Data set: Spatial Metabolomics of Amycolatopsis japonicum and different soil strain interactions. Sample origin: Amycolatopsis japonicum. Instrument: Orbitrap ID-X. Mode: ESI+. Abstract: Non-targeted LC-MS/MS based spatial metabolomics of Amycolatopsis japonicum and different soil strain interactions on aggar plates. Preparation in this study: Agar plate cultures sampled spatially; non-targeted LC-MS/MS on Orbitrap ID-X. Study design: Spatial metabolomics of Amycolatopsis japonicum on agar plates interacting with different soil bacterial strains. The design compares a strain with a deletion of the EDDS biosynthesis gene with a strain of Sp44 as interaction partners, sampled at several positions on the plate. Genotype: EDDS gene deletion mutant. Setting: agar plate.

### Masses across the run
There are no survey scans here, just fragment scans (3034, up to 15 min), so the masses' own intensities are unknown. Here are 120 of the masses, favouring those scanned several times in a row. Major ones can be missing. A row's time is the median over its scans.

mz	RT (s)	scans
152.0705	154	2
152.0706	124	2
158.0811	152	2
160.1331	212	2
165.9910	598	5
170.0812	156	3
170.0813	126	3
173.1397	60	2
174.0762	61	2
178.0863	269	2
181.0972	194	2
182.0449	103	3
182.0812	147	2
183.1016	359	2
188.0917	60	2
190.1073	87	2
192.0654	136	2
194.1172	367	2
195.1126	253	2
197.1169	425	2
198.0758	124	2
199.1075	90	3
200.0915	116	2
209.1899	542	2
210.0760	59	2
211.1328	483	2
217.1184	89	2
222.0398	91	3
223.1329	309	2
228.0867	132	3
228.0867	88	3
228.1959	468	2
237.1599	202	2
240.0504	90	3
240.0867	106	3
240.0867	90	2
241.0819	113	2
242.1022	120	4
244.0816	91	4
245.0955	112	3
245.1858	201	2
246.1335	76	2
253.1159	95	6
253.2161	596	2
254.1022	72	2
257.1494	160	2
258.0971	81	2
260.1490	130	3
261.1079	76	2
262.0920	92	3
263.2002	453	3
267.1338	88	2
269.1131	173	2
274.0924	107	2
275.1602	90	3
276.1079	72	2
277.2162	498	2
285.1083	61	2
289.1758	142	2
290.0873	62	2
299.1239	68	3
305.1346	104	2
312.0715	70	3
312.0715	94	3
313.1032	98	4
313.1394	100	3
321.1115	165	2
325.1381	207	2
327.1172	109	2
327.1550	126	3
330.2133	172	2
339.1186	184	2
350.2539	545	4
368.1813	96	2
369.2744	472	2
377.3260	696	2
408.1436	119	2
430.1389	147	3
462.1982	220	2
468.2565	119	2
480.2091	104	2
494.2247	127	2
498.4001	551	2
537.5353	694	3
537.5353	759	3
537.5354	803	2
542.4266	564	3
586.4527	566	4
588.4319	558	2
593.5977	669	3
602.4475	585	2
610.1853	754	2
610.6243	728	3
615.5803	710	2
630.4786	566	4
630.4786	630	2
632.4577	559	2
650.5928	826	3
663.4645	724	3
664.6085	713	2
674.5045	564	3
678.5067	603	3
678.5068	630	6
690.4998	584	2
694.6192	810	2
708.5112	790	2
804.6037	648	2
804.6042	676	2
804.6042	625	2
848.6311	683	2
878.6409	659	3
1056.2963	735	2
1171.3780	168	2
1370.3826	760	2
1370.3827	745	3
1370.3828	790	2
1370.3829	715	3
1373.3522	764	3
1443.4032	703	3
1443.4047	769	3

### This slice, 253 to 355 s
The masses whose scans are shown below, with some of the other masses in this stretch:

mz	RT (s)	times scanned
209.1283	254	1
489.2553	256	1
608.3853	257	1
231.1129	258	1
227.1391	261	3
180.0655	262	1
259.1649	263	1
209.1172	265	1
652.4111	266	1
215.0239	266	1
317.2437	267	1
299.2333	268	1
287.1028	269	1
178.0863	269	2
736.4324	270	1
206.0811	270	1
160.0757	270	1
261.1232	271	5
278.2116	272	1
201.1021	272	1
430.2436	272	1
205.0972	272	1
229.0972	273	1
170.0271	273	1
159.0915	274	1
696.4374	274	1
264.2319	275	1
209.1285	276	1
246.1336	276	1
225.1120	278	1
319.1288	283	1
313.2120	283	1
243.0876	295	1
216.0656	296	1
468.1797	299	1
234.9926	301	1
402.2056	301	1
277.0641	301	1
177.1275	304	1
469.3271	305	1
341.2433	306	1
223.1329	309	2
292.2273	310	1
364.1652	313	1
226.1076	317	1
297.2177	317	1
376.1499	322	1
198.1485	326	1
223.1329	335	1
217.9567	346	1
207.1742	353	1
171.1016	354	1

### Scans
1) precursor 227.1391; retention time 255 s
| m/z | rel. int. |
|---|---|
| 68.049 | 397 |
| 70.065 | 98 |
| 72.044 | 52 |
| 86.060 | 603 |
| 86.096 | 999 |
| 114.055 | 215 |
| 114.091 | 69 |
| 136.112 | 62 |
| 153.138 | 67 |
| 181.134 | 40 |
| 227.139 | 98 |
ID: [M+H]+ of C11H18N2O3. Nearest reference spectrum cyclo(L-Leu-L-4-Hyp), CC(C)CC1NC(=O)C2CC(O)CN2C1=O; the fit is partial, so an isomer is as likely.

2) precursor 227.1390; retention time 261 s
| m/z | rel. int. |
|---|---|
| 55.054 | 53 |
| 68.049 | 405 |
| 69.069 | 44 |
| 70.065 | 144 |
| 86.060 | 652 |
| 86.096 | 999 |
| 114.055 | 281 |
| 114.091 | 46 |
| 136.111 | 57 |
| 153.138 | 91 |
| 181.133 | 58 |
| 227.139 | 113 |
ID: Formula C11H18N2O3, ion [M+H]+. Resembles cyclo(L-Leu-L-4-Hyp) (CC(C)CC1NC(=O)C2CC(O)CN2C1=O) but not peak for peak; possibly an isomer.

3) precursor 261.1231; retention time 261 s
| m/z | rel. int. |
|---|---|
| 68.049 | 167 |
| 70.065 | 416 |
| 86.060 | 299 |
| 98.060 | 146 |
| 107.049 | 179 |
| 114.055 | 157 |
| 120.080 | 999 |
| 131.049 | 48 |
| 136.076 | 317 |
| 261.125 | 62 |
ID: Likely formula C14H16N2O3 ([M+H]+, ion C14H17N2O3+). Estimated probability 0.94. Class: Carboxylic acids and derivatives.

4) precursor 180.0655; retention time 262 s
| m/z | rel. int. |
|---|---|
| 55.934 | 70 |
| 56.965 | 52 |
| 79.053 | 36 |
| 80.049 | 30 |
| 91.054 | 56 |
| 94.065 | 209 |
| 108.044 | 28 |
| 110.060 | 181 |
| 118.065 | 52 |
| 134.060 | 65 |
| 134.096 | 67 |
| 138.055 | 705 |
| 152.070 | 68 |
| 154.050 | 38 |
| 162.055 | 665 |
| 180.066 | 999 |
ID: Likely formula C9H9NO3 ([M+H]+, ion C9H10NO3+). Estimated probability 0.91.

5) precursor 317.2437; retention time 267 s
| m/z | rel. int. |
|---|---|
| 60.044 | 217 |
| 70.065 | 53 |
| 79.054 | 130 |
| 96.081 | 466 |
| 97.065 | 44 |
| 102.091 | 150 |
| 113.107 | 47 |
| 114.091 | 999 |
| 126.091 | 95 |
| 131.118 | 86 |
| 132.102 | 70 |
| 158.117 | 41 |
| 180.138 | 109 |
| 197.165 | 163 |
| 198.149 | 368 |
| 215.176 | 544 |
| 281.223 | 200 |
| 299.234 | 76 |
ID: Likely formula C16H32N2O4 ([M+H]+, ion C16H33N2O4+). Estimated probability 0.98.

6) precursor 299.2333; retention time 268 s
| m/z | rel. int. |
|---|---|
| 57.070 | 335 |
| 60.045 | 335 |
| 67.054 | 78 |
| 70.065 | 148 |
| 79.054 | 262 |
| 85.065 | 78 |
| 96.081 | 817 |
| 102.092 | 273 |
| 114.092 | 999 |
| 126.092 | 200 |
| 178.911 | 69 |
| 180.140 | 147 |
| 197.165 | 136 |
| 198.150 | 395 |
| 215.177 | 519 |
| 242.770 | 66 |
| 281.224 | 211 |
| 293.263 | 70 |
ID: Elutes with scan 5, and the two masses fit one molecule, C16H32N2O4, as [M+H]+ there and [M+H-H2O]+ here. The ion is then C16H31N2O3+.

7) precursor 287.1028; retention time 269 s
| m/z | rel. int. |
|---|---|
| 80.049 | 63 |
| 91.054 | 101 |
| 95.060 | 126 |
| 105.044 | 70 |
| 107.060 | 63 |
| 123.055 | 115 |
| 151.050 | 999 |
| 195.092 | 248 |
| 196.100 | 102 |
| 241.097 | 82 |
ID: Assigned ions: 195.092 C13H11N2+, 151.050 C7H7N2O2+, 95.060 C5H7N2+. Likely formula C15H14N2O4 ([M+H]+, ion C15H15N2O4+). Estimated probability 0.99.

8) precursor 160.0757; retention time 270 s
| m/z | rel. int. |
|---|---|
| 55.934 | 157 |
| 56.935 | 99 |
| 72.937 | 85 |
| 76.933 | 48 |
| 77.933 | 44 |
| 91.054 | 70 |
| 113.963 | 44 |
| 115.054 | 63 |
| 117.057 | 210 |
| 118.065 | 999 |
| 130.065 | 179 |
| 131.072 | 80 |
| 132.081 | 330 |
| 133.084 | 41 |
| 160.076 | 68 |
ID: The ion is C10H10NO+. Estimated probability 1.00.

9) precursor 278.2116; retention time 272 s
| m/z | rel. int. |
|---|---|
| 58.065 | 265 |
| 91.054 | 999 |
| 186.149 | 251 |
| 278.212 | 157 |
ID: Likely formula C17H28NO2 ([M]+, ion C17H28NO2+). Estimated probability 0.91.
Structure candidates for C17H28NO2 [M]+, most likely first: C[N+](C)(CCCCCCCC(=O)O)Cc1ccccc1 (in silico): 0.24 | something else: 0.76

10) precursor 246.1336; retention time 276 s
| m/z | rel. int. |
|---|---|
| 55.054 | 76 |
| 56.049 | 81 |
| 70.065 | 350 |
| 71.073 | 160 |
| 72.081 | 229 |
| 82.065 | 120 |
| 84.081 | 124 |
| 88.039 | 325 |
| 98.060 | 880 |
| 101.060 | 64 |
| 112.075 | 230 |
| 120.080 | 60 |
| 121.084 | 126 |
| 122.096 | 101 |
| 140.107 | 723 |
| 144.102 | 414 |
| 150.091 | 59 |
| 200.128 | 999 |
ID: Likely formula C11H19NO5 ([M+H]+, ion C11H20NO5+). Estimated probability 0.99. Class: Carboxylic acids and derivatives.

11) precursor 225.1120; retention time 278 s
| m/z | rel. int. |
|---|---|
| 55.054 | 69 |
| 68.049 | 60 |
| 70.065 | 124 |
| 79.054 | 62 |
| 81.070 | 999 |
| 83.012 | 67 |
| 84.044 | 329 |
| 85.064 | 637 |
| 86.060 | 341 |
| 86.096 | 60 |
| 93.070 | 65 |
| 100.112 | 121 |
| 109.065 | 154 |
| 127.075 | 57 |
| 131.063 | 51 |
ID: By mass alone: 109.065 C7H9O+, 86.060 C4H8NO+, 85.064 C5H9O+, 81.070 C6H9+, 70.065 C4H8N+.

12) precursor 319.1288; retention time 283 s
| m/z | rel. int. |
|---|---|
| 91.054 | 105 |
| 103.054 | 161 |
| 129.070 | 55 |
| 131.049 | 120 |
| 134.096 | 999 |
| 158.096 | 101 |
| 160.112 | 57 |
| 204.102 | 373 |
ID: Fragment formulas: 204.102 C12H14NO2+, 134.096 C9H12N+, 103.054 C8H7+. Best formula C16H18N2O5 as [M+H]+; not identified further.

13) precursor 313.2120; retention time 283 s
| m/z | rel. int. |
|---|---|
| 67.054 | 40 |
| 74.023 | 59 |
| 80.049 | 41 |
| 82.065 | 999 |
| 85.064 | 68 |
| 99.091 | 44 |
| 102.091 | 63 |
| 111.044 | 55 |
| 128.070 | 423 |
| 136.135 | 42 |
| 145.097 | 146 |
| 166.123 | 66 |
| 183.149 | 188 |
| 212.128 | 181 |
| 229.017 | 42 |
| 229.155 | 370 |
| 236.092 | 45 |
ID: Assigned product ions: 229.155 C11H21N2O3+, 212.128 C11H18NO3+, 183.149 C10H19N2O+, 145.097 C6H13N2O2+, 128.070 C6H10NO2+, 82.065 C5H8N+. Likely formula C16H28N2O4 ([M+H]+, ion C16H29N2O4+). Estimated probability 0.95. Class: Carboxylic acids and derivatives.

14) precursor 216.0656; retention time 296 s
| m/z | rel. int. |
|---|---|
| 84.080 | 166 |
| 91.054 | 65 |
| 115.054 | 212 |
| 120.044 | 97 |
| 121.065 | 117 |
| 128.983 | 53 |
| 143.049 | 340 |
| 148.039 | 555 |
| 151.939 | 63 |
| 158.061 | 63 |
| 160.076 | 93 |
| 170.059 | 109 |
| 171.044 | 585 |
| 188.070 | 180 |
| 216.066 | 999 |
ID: Likely formula C12H9NO3 ([M+H]+, ion C12H10NO3+). Estimated probability 0.86.

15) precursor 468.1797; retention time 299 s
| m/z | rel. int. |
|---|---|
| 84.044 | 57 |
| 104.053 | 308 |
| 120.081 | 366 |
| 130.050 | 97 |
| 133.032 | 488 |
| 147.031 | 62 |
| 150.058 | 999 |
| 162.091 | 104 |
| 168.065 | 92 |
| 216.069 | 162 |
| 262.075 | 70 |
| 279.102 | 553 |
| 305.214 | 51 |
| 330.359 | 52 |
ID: Assigned product ions: 279.102 C18H15O3+, 150.058 C5H12NO2S+, 133.032 C5H9O2S+, 120.081 C8H10N+. Likely formula C21H29N3O7S ([M+H]+, ion C21H30N3O7S+). Estimated probability 0.99.
Structure candidates for C21H29N3O7S [M+H]+, most likely first: CSCCC(NC(=O)CCC(NC(=O)C(Cc1ccccc1)NC(C)=O)C(=O)O)C(=O)O (in silico): 0.22 | something else: 0.78

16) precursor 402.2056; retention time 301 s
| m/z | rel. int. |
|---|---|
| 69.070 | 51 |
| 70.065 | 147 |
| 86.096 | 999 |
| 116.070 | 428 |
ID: Fragments: 116.070 C5H10NO2+, 86.096 C5H12N+. Likely formula C18H31N3O5S ([M+H]+, ion C18H32N3O5S+). Estimated probability 0.95. Class: Carboxylic acids and derivatives.
Structure candidates for C18H31N3O5S [M+H]+, most likely first: CCC(C)C(NC(=O)C(CCSC)NC(C)=O)C(=O)N1CCCC1C(=O)O (in silico): 0.20 | CSCCC(NC(C)=O)C(=O)NC(CC(C)C)C(=O)N1CCCC1C(=O)O (in silico): 0.03 | something else: 0.77

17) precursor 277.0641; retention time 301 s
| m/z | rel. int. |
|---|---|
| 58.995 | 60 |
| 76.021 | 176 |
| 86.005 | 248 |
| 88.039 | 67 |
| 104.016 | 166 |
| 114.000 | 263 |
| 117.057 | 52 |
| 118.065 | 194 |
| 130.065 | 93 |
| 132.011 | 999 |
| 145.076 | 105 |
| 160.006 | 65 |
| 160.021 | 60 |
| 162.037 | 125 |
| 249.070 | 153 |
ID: Likely formula C13H12N2O3S ([M+H]+, ion C13H13N2O3S+). Estimated probability 0.83.
Structure candidates for C13H12N2O3S [M+H]+, most likely first: O=C(O)C1CSC(c2c[nH]c3ccccc23)C(=O)N1 (in silico): 0.09 | O=C(O)C1CSC(=O)C(c2c[nH]c3ccccc23)N1 (in silico): 0.04 | something else: 0.87

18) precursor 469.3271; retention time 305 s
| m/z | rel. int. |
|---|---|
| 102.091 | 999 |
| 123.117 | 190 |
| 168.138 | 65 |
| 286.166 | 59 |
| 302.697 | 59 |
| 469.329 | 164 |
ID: Tentative composition C25H45N2O6+. Estimated probability 0.52.

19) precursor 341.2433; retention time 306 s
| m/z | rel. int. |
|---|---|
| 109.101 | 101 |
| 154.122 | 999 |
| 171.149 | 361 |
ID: Peaks explained: 171.149 C9H19N2O+, 154.122 C9H16NO+, 109.101 C8H13+. Tentative composition C18H33N2O4+. Estimated probability 0.79.

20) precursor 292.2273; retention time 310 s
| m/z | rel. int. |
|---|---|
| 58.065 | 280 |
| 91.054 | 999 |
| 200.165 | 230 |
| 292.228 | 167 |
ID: Assigned ions: 200.165 C11H22NO2+, 91.054 C7H7+, 58.065 C3H8N+. Likely formula C18H30NO2 ([M]+, ion C18H30NO2+). Estimated probability 0.92. Class: Benzene and substituted derivatives.
Structure candidates for C18H30NO2 [M]+, most likely first: C[N+](C)(CCCCCCCCC(=O)O)Cc1ccccc1 (in silico): 0.13 | something else: 0.87

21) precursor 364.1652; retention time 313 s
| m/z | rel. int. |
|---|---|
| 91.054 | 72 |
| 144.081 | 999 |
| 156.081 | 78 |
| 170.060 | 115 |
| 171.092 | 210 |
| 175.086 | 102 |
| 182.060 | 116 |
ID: Fragment formulas: 182.060 C12H8NO+, 171.092 C11H11N2+, 144.081 C10H10N+. Likely formula C21H21N3O3 ([M+H]+, ion C21H22N3O3+). Estimated probability 1.00. Class: Carboxylic acids and derivatives.
Structure candidates for C21H21N3O3 [M+H]+, most likely first: O=C(O)C(Cc1ccccc1)NC(=O)C1Cc2c([nH]c3ccccc23)CN1 (in silico): 0.15 | O=C(O)C(Cc1ccccc1)NC(=O)N1CCc2c([nH]c3ccccc23)C1: 0.04 | something else: 0.81

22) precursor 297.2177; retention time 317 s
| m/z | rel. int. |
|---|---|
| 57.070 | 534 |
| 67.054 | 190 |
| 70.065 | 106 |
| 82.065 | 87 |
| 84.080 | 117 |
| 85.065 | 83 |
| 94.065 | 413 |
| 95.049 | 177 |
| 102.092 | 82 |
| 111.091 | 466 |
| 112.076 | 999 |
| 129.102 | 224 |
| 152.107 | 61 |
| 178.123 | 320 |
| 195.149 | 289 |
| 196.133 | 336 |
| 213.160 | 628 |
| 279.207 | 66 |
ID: The ion is C16H29N2O3+. Estimated probability 0.99.

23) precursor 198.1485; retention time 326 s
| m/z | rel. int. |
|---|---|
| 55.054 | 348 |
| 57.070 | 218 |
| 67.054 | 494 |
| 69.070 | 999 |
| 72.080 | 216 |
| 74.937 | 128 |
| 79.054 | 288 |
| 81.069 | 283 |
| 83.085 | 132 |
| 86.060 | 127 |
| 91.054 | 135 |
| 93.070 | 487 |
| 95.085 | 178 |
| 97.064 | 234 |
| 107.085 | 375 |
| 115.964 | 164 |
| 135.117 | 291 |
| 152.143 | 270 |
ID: Fragments: 107.085 C8H11+, 93.070 C7H9+, 69.070 C5H9+, 67.054 C5H7+. The ion is C11H20NO2+. Estimated probability 0.98.

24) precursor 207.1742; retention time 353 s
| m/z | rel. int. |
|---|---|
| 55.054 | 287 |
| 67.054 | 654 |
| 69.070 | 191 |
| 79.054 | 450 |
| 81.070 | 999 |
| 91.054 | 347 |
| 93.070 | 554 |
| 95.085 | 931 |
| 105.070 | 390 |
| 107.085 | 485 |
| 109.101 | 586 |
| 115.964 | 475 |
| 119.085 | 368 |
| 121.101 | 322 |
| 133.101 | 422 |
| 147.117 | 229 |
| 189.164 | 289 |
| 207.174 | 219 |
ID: Fragments: 95.085 C7H11+, 81.070 C6H9+. The ion is C14H23O+. Estimated probability 1.00.

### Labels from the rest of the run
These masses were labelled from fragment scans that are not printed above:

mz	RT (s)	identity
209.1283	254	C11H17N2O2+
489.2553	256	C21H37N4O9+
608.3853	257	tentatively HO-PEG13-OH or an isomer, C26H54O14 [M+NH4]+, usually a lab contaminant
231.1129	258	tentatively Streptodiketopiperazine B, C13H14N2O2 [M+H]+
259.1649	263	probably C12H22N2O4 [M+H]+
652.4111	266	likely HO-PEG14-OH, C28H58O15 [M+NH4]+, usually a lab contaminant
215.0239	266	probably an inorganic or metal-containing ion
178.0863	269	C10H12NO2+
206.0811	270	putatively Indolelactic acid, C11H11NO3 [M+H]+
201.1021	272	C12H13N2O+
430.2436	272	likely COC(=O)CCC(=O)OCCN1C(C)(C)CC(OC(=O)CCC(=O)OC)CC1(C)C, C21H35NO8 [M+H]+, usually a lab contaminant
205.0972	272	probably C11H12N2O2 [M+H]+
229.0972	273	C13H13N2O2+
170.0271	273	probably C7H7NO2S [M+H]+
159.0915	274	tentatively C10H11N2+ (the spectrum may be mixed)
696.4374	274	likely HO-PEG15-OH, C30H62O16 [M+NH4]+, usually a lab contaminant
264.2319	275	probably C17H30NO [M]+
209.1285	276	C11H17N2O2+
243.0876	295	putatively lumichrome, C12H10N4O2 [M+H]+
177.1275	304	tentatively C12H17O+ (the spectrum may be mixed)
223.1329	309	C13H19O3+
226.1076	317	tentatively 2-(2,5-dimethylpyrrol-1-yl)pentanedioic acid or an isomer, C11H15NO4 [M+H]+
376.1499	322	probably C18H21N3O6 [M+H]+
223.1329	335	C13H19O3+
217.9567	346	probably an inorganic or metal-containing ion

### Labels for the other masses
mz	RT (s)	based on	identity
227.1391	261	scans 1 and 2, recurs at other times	tentatively cyclo(L-Leu-L-4-Hyp) or an isomer, C11H18N2O3 [M+H]+ (perhaps background, or a peak's tail)
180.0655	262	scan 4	probably C9H9NO3 [M+H]+
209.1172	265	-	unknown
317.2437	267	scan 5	probably C16H32N2O4 [M+H]+
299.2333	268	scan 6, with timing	probably [M+H-H2O]+ of the molecule that gives 317.2437 (C16H32N2O4)
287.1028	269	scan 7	probably C15H14N2O4 [M+H]+
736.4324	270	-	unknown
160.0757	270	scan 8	C10H10NO+
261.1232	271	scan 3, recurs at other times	probably C14H16N2O3 [M+H]+ (perhaps background, or a peak's tail)
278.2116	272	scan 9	probably C17H28NO2 [M]+
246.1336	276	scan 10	probably C11H19NO5 [M+H]+
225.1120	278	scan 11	unknown
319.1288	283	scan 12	probably C16H18N2O5 [M+H]+
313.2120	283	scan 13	probably C16H28N2O4 [M+H]+
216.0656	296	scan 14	probably C12H9NO3 [M+H]+
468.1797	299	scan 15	probably C21H29N3O7S [M+H]+
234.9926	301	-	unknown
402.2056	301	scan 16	probably C18H31N3O5S [M+H]+
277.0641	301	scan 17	probably C13H12N2O3S [M+H]+
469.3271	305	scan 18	tentatively C25H45N2O6+
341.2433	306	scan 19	tentatively C18H33N2O4+
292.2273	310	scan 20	probably C18H30NO2 [M]+
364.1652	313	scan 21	probably C21H21N3O3 [M+H]+
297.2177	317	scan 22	C16H29N2O3+
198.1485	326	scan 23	C11H20NO2+
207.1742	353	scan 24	C14H23O+
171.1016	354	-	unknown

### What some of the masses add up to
- At 267 s, 2 masses probably come from one molecule, C16H32N2O4: 317.2437 [M+H]+ and 299.2333 [M+H-H2O]+.